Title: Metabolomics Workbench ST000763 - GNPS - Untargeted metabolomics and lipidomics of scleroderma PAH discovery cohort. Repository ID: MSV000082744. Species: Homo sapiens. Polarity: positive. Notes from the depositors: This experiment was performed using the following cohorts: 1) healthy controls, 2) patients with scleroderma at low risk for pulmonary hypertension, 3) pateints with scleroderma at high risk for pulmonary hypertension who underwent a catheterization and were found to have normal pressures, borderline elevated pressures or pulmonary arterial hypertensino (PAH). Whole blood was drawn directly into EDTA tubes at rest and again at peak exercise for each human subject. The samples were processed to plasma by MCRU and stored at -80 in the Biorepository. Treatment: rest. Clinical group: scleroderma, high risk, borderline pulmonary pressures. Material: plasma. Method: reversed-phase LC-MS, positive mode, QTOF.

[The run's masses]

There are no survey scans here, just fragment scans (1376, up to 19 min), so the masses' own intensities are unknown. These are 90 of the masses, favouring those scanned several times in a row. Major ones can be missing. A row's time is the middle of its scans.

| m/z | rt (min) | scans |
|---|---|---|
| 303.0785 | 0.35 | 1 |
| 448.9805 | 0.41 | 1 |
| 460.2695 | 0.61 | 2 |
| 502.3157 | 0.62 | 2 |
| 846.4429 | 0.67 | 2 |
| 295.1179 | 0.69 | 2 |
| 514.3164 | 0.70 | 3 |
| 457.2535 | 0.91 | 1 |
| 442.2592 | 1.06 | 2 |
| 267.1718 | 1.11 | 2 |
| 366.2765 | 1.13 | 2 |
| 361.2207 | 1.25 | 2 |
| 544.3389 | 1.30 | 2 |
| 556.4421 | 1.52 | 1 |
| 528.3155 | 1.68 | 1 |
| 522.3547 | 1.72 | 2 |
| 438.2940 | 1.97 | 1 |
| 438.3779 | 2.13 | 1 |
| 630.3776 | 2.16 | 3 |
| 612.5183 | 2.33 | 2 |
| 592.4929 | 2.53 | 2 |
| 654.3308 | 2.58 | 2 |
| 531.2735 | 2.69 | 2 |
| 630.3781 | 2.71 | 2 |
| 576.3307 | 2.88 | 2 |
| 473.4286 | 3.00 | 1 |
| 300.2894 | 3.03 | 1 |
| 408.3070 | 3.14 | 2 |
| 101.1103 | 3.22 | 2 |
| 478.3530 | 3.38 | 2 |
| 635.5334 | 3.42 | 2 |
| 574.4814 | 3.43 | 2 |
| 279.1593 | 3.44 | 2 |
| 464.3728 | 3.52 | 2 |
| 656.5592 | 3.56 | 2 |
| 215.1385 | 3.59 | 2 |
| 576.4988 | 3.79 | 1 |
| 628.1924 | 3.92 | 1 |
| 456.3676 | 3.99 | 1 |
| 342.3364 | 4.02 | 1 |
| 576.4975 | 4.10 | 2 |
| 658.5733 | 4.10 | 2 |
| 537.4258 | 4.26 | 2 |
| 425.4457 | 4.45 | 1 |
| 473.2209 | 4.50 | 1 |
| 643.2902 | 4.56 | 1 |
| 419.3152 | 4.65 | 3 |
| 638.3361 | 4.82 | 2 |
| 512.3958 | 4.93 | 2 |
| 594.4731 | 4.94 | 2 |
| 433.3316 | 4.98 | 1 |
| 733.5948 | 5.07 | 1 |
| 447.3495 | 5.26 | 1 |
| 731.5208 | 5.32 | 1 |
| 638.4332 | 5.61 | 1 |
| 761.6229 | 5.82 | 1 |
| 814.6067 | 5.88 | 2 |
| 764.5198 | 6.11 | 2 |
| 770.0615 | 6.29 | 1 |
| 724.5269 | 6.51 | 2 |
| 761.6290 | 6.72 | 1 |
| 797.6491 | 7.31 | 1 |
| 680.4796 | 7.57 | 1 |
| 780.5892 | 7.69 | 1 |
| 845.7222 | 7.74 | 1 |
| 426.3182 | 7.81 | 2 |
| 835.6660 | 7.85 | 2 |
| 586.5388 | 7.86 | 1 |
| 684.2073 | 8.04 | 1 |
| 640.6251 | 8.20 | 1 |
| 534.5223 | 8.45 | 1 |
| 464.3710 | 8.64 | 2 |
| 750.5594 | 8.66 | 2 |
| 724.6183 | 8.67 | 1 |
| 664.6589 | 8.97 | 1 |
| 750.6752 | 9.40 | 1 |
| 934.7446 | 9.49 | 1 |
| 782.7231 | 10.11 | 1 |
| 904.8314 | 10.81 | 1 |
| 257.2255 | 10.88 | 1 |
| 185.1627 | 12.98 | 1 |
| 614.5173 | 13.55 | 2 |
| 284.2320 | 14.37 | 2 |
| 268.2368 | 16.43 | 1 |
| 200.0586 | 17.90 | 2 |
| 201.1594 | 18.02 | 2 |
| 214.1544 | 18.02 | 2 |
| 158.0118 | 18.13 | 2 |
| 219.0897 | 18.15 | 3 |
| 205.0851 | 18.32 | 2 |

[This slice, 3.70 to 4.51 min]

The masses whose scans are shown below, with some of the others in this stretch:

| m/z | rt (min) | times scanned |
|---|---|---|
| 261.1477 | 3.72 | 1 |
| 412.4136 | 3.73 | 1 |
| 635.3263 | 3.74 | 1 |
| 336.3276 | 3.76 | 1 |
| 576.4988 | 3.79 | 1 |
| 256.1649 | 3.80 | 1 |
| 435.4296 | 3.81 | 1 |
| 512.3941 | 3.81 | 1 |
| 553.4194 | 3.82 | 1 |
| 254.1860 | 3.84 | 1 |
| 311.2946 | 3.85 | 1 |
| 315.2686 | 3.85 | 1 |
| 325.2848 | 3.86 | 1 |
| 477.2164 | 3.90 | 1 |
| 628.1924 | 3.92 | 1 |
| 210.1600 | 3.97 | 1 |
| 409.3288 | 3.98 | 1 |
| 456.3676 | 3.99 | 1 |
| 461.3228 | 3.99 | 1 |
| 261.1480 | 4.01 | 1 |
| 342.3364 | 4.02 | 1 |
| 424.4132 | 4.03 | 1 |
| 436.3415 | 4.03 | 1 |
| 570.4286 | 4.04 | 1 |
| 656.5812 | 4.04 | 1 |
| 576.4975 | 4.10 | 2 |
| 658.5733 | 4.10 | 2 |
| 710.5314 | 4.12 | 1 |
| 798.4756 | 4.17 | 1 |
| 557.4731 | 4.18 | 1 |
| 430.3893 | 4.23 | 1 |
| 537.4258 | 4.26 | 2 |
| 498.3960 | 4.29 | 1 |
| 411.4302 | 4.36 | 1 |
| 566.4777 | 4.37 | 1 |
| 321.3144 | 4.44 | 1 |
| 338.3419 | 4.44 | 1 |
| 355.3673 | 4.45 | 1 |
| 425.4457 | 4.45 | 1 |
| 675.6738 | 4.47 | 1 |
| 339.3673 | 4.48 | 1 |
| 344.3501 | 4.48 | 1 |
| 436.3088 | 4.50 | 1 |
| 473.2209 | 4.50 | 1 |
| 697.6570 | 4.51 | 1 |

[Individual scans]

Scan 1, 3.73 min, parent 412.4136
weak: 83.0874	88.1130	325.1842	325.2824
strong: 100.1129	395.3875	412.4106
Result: Composition C26H54NO2+; not identified further. Confidence 0.98.
Candidates for C26H53NO2 [M+H]+, with the chance of each:
N-(1-hydroxyhexan-2-yl)icosanamide, CCCCCCCCCCCCCCCCCCCC(=O)NC(CO)CCCC: 11%
2-aminoethyl tetracosanoate, CCCCCCCCCCCCCCCCCCCCCCCC(=O)OCCN: 4%
CCCCCCCCCCCCCCCCCCCC(=O)NCCCCCCO (in silico): 4%
none of these: 81%

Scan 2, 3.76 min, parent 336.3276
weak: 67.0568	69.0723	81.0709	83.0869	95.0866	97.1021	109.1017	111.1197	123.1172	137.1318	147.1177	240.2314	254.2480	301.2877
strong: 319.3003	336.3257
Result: Composition C22H42NO+; not identified further. Confidence 0.99.

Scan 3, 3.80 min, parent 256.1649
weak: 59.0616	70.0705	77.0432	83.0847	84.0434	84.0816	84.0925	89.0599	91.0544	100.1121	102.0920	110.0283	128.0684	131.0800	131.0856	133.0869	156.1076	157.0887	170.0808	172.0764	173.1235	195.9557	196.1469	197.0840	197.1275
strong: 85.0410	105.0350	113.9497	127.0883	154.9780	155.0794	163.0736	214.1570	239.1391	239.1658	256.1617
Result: Mass differences fit NH3 to 239.1391. By mass alone: 133.0869 C6H13O3+, 102.0920 C5H12NO+, 100.1121 C6H14N+, 89.0599 C4H9O2+, 84.0816 C5H10N+. Commonly read as 84.0816 (lysine or pipecolate immonium), though other structures fit.

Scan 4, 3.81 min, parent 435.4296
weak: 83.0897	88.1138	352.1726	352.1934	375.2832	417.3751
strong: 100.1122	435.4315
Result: Ion formula probably C28H55N2O+. This scan alone may not settle the call. Confidence 0.70.

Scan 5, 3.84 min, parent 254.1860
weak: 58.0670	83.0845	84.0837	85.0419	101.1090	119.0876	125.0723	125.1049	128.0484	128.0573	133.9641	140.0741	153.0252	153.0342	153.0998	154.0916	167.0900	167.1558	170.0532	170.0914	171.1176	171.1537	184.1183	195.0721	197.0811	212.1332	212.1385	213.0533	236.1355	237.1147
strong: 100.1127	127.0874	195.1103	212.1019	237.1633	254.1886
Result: Mass differences fit C3H6 to 212.1385. By mass alone: 127.0874 C6H11N2O+, 100.1127 C6H14N+, 83.0845 C6H11+.

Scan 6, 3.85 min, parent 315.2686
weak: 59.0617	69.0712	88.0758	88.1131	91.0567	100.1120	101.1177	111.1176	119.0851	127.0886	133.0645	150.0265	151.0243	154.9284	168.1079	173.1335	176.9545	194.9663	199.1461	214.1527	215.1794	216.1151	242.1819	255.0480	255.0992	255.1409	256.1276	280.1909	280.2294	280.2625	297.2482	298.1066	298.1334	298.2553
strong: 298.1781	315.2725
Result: By mass alone: 119.0851 C9H11+, 111.1176 C8H15+, 100.1120 C6H14N+, 88.1131 C5H14N+, 88.0758 C4H10NO+.

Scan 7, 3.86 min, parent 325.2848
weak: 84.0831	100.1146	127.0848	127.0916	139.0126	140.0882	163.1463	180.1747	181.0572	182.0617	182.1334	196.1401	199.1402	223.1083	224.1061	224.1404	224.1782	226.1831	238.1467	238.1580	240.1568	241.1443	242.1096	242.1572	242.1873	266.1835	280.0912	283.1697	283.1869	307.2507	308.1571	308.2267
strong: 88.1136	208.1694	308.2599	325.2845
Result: Composition C19H37N2O2+; not identified further.

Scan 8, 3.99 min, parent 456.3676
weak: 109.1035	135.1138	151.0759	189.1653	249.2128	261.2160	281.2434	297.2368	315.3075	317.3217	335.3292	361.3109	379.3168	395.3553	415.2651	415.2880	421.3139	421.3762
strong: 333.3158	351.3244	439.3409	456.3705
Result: C26H50NO5+; most likely C26H46O5 as [M+NH4]+. No structure assigned. Confidence 0.95.
Candidates for C26H46O5 [M+NH4]+, with the chance of each:
CCCCCCCCCCCCCCCCCC=C1CC(CO)(COC(C)=O)OC1=O: 46%
none of these: 54%

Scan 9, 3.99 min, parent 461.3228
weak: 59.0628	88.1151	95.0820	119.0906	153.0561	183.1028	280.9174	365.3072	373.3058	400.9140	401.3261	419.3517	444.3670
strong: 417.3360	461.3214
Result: Appears at about the same time as scan 8, and together they fit one molecule, C26H46O5, as [M+NH4]+ there and [M+Na]+ here. So this ion is probably C26H46NaO5+.

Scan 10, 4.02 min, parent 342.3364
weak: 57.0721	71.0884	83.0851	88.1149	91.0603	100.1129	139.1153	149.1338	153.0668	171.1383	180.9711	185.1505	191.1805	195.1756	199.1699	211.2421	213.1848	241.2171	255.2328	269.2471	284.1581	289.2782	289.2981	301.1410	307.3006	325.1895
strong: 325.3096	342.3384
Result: Composition C21H44NO2+; not identified further. Confidence 0.96.

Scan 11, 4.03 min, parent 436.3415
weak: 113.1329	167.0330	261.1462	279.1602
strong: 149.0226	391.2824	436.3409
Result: C26H46NO4+; most likely C26H42O4 as [M+NH4]+. No structure assigned. Confidence 0.94. Likely class: Benzene and substituted derivatives.

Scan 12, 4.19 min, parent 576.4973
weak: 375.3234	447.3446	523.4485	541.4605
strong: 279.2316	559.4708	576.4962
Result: C36H66NO4+; most likely C36H62O4 as [M+NH4]+. No structure assigned. Confidence 0.98.

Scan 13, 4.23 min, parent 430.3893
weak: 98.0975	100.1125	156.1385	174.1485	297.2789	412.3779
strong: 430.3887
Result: C25H52NO4+; most likely C25H51NO4 as [M+H]+. No structure assigned. Confidence 0.98.
Candidates for C25H51NO4 [M+H]+, with the chance of each:
CCCCCCCCCCCCCCCC(=O)OC(C)CN(CC(C)O)CC(C)O (in silico): 17%
none of these: 83%

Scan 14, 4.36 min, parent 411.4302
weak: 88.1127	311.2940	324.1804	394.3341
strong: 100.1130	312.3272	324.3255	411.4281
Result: Composition C26H55N2O+; not identified further. Confidence 0.94.

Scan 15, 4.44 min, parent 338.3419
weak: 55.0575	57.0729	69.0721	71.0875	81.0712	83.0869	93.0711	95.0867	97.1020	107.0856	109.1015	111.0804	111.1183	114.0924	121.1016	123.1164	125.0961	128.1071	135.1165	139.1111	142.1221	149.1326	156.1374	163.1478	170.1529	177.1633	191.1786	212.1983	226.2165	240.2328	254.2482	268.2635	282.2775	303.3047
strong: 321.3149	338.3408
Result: Composition C22H44NO+; not identified further. Confidence 1.00.

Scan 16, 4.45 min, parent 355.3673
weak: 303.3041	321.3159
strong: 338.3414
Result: Composition C22H47N2O+; not identified further. Confidence 0.97.

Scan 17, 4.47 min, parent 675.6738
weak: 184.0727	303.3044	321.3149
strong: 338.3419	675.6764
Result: Composition C44H87N2O2+; not identified further. Confidence 0.98.

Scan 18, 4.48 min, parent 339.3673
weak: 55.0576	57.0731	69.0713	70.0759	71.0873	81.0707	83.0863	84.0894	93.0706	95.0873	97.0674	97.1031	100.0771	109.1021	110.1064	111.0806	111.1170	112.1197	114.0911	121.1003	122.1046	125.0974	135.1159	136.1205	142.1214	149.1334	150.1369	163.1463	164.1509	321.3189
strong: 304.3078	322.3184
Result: By mass alone: 111.1170 C8H15+, 109.1021 C8H13+, 83.0863 C6H11+, 81.0707 C6H9+.

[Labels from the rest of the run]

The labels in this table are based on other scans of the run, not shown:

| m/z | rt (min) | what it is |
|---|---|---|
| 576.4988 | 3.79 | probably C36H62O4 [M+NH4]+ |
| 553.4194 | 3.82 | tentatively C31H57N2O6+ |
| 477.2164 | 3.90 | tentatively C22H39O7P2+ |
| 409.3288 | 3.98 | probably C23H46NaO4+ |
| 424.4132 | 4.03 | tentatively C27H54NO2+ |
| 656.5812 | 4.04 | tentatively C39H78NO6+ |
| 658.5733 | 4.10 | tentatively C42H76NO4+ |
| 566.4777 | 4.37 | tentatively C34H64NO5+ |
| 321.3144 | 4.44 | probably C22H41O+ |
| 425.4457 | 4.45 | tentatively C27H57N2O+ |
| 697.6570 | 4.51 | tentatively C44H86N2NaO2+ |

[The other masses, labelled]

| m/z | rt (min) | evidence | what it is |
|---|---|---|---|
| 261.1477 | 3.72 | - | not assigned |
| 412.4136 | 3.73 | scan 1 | C26H54NO2+ |
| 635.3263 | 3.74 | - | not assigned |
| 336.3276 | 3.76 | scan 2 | C22H42NO+ |
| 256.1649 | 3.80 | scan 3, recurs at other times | not assigned (perhaps background, or a peak's tail) |
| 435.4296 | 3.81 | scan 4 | tentatively C28H55N2O+ |
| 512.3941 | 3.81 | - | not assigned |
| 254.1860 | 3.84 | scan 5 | not assigned |
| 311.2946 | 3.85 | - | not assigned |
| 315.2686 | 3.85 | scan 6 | not assigned |
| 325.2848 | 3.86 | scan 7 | probably C19H37N2O2+ |
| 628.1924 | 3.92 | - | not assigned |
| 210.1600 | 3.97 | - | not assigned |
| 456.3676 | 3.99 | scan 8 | probably C26H46O5 [M+NH4]+ |
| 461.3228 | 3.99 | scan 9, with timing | probably [M+Na]+ of the molecule that gives 456.3676 (C26H46O5) |
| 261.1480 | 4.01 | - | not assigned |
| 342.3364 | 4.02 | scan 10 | C21H44NO2+ |
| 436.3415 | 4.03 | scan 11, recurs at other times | probably C26H42O4 [M+NH4]+ (perhaps background, or a peak's tail) |
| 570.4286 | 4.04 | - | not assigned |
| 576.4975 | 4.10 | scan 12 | probably C36H62O4 [M+NH4]+ |
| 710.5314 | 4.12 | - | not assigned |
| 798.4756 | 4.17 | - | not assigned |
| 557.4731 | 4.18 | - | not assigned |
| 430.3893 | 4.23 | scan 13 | probably C25H51NO4 [M+H]+ |
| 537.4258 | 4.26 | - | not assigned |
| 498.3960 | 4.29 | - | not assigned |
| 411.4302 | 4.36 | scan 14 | C26H55N2O+ |
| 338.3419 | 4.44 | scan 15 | C22H44NO+ |
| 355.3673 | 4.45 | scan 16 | C22H47N2O+ |
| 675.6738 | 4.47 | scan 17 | C44H87N2O2+ |
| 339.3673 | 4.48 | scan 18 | not assigned |
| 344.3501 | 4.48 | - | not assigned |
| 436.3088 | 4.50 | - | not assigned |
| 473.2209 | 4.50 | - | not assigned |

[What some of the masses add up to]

- At 3.99 min, 2 masses probably come from one molecule, C26H46O5: 456.3676 [M+NH4]+ and 461.3228 [M+Na]+.